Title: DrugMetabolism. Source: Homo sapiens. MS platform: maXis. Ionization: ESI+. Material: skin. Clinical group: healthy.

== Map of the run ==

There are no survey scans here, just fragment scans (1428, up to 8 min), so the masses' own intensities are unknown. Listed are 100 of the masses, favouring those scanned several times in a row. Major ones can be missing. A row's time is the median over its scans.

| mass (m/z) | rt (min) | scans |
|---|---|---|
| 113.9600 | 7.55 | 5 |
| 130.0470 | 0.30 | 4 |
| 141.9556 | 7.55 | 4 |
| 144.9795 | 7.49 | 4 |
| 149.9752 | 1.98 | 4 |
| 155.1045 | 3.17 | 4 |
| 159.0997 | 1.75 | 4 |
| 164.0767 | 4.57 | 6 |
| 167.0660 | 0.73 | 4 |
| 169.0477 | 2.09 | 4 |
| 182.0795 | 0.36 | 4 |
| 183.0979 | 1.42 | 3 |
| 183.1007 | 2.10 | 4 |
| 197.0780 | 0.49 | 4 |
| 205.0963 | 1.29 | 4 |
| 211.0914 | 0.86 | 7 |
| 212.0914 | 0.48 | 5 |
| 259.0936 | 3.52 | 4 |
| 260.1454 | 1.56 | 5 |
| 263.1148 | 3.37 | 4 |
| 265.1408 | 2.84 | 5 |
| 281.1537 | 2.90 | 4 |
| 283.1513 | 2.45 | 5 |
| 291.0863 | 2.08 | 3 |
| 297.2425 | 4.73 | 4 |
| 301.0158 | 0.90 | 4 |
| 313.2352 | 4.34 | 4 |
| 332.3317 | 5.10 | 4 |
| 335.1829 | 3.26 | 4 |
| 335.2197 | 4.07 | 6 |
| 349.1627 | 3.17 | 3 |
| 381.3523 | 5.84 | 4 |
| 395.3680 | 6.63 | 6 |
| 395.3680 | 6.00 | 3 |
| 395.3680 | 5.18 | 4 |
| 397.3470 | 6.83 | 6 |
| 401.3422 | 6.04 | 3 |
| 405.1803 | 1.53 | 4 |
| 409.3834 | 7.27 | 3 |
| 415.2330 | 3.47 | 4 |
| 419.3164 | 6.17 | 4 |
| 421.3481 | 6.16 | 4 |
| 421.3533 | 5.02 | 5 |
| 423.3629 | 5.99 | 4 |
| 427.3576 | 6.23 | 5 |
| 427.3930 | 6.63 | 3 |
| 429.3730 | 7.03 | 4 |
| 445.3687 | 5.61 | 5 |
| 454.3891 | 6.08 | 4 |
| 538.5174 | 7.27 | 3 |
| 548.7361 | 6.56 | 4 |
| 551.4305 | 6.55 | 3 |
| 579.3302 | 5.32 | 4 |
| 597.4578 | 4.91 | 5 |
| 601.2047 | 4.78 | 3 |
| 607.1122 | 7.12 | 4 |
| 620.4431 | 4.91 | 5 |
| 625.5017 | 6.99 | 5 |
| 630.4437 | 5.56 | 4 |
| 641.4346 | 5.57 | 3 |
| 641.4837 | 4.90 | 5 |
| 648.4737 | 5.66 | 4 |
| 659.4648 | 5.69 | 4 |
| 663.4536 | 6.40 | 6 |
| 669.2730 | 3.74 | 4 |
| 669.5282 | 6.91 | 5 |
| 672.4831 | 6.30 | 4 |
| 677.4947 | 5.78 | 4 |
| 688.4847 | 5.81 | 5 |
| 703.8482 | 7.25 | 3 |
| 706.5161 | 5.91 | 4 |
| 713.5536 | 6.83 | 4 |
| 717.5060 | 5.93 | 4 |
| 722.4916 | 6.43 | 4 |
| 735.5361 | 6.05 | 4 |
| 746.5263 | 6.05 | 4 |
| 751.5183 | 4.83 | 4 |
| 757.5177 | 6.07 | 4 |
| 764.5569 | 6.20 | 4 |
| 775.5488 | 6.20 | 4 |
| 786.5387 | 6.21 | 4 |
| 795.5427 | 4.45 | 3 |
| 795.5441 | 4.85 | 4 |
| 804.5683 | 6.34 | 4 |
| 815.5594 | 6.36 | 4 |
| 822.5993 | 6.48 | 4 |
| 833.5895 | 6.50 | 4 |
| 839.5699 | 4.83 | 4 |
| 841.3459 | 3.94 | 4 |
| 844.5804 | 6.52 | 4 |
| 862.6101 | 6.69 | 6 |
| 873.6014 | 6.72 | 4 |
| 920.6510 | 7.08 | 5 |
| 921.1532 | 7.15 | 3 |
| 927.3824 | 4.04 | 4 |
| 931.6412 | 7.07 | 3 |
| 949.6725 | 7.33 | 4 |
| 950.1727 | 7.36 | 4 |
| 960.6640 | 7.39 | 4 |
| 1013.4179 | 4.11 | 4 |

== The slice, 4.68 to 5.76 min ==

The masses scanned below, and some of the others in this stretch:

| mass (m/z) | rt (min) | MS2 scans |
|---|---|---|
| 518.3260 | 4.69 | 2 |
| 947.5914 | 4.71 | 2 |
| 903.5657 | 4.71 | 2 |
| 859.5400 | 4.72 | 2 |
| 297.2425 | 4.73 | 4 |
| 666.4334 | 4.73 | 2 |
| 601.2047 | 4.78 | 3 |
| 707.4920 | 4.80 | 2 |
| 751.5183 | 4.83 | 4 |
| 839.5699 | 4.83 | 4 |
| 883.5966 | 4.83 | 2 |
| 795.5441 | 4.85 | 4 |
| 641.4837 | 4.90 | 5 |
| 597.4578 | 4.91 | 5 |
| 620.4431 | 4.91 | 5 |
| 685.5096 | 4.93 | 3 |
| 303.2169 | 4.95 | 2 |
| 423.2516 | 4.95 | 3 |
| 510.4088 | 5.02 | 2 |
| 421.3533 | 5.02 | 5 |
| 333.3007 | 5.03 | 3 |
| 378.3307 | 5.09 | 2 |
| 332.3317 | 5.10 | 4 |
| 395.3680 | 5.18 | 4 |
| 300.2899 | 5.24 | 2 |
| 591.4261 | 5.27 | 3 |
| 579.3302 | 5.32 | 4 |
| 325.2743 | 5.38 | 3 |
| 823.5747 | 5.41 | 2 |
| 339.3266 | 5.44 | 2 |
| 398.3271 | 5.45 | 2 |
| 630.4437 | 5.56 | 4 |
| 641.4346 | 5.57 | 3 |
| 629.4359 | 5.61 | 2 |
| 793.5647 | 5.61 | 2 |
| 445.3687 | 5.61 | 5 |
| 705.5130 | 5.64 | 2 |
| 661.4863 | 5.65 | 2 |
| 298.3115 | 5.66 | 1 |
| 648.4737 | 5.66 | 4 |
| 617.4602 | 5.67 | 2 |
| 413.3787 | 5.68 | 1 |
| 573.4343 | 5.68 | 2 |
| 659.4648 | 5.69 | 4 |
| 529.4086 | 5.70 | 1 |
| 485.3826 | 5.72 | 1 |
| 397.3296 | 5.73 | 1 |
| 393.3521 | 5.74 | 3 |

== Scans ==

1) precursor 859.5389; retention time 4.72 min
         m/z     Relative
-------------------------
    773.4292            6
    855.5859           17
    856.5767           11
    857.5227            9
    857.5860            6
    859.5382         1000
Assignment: Ion formula probably C43H80NaO15+. A better scan would help confirm this.

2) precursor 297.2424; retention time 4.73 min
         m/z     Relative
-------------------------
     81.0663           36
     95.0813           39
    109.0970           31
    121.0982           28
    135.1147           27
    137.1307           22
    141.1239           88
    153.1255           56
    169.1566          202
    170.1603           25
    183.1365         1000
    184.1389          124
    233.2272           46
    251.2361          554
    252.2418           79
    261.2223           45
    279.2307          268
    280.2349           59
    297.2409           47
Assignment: Composition C18H33O3+; not identified further. Estimated probability 0.99.
Annotated peaks:
153.1255 C10H17O+
169.1566 C11H21O+
183.1365 C11H19O2+
233.2272 C17H29+ loss of CH2O2 + H2O
251.2361 C17H31O+ loss of CH2O2
261.2223 C18H29O+ loss of 2 H2O
279.2307 C18H31O2+ loss of H2O
297.2409 C18H33O3+ (precursor)

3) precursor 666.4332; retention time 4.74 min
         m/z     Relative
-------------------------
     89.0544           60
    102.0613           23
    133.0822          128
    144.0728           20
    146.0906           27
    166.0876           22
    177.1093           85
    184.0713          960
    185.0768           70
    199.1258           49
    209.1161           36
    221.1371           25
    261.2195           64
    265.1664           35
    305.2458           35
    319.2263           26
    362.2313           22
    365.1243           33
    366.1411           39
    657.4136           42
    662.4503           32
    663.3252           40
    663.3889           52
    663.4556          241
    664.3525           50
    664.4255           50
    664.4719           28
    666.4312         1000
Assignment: Likely formula C33H64NO10P ([M+H]+, ion C33H65NO10P+). Estimated probability 0.86. Likely class: Glycerophospholipids. A better scan would help confirm this.
Annotated peaks:
184.0713 C5H15NO4P+
261.2195 C18H29O+
666.4312 C33H65NO10P+ (precursor)

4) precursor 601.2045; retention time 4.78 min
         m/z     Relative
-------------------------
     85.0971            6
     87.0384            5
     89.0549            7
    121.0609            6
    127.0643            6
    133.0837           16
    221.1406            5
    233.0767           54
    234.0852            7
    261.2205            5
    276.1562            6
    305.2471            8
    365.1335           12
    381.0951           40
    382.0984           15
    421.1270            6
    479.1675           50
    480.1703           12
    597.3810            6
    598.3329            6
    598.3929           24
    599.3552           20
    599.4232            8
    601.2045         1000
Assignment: Ion formula probably C25H38NaO15+. The call may need more than this one scan. Estimated probability 0.64.
Annotated peaks:
121.0609 C6H10NaO+
133.0837 C6H13O3+
233.0767 C11H14NaO4+
305.2471 C20H33O2+
365.1335 C22H21O5+
381.0951 C12H22NaO12+
479.1675 C18H32NaO13+
601.2045 C25H38NaO15+ (precursor)

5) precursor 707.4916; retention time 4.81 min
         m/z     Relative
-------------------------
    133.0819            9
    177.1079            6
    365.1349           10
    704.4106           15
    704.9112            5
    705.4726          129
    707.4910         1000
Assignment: Ion formula probably C35H72NaO12+. Another ion of the same compound would help confirm this.

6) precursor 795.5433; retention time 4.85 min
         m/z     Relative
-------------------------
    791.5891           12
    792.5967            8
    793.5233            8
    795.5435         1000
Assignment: Ion formula probably C39H80NaO14+. Another ion of the same compound would help confirm this.

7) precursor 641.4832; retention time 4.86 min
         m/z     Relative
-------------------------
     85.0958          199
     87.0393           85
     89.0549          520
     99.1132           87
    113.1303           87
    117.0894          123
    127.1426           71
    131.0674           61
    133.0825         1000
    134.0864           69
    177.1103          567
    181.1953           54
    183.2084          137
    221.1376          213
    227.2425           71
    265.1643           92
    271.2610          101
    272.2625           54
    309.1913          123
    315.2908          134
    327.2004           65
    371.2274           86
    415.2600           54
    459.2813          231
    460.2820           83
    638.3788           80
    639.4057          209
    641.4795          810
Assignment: Composition C33H69O11+; not identified further.

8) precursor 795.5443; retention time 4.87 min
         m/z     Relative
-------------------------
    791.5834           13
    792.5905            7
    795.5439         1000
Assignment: Ion formula probably C39H80NaO14+. Another ion of the same compound would help confirm this.

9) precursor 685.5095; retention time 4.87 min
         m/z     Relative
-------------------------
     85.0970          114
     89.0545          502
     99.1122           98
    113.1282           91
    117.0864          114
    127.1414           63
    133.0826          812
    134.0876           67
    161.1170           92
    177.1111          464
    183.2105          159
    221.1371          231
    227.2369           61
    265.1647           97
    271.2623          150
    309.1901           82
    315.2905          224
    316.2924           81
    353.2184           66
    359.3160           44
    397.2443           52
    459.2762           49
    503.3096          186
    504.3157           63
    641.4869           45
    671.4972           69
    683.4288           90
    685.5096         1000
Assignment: Composition C35H73O12+; not identified further.

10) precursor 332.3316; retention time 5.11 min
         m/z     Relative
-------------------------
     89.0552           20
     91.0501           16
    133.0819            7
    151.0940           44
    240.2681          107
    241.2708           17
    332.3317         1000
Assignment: [M]+ of C23H42N: Benzyl-dimethyl-tetradecylammonium, CCCCCCCCCCCCCC[N+](C)(C)Cc1ccccc1, or an isomer much like it. Estimated probability 0.95. Likely class: Benzene and substituted derivatives.
Annotated peaks:
240.2681 C16H34N+ loss of C7H8
332.3317 C23H42N+ (precursor)

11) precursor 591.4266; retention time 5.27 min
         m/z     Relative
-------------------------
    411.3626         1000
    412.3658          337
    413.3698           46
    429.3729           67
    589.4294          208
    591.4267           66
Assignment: Likely formula C35H58O7 ([M+H]+, ion C35H59O7+). Estimated probability 0.95.
Ranked candidates for C35H58O7 [M+H]+:
0.47 CCC(CCC(C)C1CCC2C3C(=O)C=C4CC(OC5OC(CO)C(O)C(O)C5O)CCC4(C)C3CCC12C)C(C)C
0.53 something else
Annotated peaks:
411.3626 C29H47O+
429.3729 C29H49O2+
591.4267 C35H59O7+ (precursor)

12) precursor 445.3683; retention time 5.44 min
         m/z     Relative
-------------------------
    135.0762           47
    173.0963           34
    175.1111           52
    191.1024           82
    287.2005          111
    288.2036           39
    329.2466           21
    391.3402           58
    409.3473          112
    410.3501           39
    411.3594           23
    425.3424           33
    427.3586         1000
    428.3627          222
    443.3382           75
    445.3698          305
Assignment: Ion formula probably C29H49O3+. Estimated probability 0.88.
Annotated peaks:
175.1111 C12H15O+
287.2005 C19H27O2+
409.3473 C29H45O+ loss of 2 H2O
427.3586 C29H47O2+ loss of H2O
445.3698 C29H49O3+ (precursor)

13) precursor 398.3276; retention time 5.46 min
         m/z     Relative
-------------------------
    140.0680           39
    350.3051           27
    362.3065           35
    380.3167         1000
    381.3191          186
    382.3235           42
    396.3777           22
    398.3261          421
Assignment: Composition C23H44NO4+; not identified further. Estimated probability 0.99.
Annotated peaks:
380.3167 C23H42NO3+ loss of H2O
398.3261 C23H44NO4+ (precursor)

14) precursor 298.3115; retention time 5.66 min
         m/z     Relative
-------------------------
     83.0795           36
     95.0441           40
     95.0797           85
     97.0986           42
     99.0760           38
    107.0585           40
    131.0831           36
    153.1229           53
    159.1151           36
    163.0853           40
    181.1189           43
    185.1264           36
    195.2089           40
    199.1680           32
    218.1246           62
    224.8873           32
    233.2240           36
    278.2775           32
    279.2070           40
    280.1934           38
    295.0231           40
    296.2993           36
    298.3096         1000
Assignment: Ion formula probably C19H40NO+. A better scan would help confirm this.

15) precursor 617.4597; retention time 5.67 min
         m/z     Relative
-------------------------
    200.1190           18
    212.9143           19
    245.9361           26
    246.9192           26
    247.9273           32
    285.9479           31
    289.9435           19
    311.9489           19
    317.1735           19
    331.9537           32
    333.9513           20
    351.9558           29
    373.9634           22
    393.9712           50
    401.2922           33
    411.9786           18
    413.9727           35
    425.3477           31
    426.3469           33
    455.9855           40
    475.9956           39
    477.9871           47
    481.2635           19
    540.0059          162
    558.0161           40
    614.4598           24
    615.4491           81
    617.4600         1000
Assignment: Ion formula probably C32H66NaO9+. Another ion of the same compound would help confirm this.

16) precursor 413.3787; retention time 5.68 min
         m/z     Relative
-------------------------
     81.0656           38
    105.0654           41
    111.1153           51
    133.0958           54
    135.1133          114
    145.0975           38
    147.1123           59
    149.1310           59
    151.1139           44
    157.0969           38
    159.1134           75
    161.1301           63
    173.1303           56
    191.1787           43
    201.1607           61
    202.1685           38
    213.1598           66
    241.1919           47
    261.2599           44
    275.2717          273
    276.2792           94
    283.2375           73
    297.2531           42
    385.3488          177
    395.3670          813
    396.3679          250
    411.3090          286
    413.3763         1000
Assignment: Composition C29H49O+; not identified further. Estimated probability 0.98.
Ranked candidates for C29H48O [M+H]+:
0.11 CC(C)CCCC(C)C1CCC2C3=CC=C4CCC(O)CCC4(C)C(CCC21C)C3
0.05 4,4-dimethyl-5alpha-cholesta-8,24-dien-3beta-ol, CC(C)=CCCC(C)C1CCC2C3=C(CCC21C)C1(C)CCC(O)C(C)(C)C1CC3
0.84 something else
Annotated peaks:
111.1153 C8H15+
149.1310 C11H17+
161.1301 C12H17+
173.1303 C13H17+
191.1787 C14H23+
201.1607 C15H21+
241.1919 C18H25+
275.2717 C20H35+
385.3488 C27H45O+ loss of C2H4
395.3670 C29H47+ loss of H2O
413.3763 C29H49O+ (precursor)

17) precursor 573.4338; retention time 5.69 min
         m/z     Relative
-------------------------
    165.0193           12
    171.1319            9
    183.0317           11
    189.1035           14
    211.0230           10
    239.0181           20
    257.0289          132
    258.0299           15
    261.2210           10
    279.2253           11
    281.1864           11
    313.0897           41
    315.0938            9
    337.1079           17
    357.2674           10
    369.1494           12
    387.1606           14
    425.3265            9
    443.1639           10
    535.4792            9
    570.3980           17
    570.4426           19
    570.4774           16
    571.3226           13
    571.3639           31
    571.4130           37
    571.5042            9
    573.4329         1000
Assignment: Composition C30H62NaO8+; not identified further. Another ion of the same compound would help confirm this.

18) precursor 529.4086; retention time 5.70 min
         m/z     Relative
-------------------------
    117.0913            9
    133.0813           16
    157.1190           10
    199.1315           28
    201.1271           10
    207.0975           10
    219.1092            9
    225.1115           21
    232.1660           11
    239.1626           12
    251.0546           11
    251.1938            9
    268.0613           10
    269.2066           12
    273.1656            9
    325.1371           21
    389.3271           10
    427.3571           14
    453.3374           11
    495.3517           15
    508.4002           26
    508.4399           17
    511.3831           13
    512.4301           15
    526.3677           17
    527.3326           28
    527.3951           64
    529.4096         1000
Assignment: Ion formula probably C28H58NaO7+. Another ion of the same compound would help confirm this.

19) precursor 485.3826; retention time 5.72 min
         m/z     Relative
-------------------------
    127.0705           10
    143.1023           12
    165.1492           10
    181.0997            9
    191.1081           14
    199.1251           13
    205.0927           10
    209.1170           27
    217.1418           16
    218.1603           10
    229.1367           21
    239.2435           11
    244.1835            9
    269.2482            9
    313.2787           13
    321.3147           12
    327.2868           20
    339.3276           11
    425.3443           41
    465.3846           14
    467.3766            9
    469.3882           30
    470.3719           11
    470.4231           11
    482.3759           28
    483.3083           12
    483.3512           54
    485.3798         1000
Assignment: Ion formula probably C26H54NaO6+. Another ion of the same compound would help confirm this.

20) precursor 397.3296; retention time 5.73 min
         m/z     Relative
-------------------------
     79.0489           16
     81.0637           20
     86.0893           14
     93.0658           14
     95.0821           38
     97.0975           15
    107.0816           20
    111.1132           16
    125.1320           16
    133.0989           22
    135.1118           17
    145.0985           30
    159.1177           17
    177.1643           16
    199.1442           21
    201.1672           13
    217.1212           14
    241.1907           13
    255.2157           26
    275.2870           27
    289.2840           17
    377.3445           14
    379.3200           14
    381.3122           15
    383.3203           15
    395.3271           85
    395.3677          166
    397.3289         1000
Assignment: Low-mass fragments fit 125.1320 C9H17+. Formula: undetermined. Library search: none.

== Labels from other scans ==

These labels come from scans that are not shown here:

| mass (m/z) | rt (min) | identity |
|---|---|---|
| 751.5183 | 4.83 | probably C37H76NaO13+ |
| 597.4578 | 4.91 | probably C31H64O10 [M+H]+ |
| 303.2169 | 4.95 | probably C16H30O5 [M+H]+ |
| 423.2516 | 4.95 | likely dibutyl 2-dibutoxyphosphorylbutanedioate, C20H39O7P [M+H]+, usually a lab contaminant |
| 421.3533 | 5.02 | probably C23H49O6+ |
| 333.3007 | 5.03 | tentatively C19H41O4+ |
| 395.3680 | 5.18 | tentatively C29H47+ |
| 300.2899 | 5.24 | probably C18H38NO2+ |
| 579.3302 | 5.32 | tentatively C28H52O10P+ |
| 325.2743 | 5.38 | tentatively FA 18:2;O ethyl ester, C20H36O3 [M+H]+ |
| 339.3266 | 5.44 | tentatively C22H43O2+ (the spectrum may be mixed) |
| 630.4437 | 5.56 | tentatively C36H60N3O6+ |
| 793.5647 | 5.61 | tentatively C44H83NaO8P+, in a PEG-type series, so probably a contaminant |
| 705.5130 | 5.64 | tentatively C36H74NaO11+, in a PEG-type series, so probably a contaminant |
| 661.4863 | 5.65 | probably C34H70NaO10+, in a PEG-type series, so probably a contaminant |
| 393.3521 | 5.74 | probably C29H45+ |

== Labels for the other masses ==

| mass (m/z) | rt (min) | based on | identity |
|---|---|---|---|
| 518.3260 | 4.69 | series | probably an ethoxylated polymer, one of a series with steps of C2H4O |
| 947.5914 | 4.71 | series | probably an ethoxylated polymer, one of a series with steps of C2H4O |
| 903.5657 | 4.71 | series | probably an ethoxylated polymer, one of a series with steps of C2H4O |
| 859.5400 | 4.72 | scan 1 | tentatively C43H80NaO15+, in a PEG-type series, so probably a contaminant |
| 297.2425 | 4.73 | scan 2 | C18H33O3+ |
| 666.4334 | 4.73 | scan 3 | probably C33H64NO10P [M+H]+ |
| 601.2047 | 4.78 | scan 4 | tentatively C25H38NaO15+ |
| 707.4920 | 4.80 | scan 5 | tentatively C35H72NaO12+ |
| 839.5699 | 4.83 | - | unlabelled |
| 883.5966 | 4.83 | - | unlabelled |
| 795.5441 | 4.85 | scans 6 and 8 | tentatively C39H80NaO14+ |
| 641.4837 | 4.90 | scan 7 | probably C33H69O11+ |
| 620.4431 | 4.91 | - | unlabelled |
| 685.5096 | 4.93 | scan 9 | probably C35H73O12+ |
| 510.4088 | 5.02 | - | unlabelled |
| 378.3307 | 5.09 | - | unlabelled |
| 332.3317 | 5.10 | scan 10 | Benzyl-dimethyl-tetradecylammonium or an isomer, C23H42N [M]+, usually a lab contaminant |
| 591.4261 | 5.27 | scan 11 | probably C35H58O7 [M+H]+ |
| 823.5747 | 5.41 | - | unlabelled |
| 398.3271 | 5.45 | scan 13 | C23H44NO4+ |
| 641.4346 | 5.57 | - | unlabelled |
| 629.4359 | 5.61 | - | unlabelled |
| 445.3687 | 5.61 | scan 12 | tentatively C29H49O3+ |
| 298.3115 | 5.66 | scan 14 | tentatively C19H40NO+ |
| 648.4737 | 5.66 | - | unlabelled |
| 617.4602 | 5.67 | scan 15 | tentatively C32H66NaO9+, in a PEG-type series, so probably a contaminant |
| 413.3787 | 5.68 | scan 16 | C29H49O+ |
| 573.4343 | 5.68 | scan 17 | probably C30H62NaO8+, in a PEG-type series, so probably a contaminant |
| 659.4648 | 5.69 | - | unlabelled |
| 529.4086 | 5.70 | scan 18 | tentatively C28H58NaO7+, in a PEG-type series, so probably a contaminant |
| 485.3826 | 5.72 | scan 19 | tentatively C26H54NaO6+, in a PEG-type series, so probably a contaminant |
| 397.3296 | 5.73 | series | probably an ethoxylated polymer, one of a series with steps of C2H4O |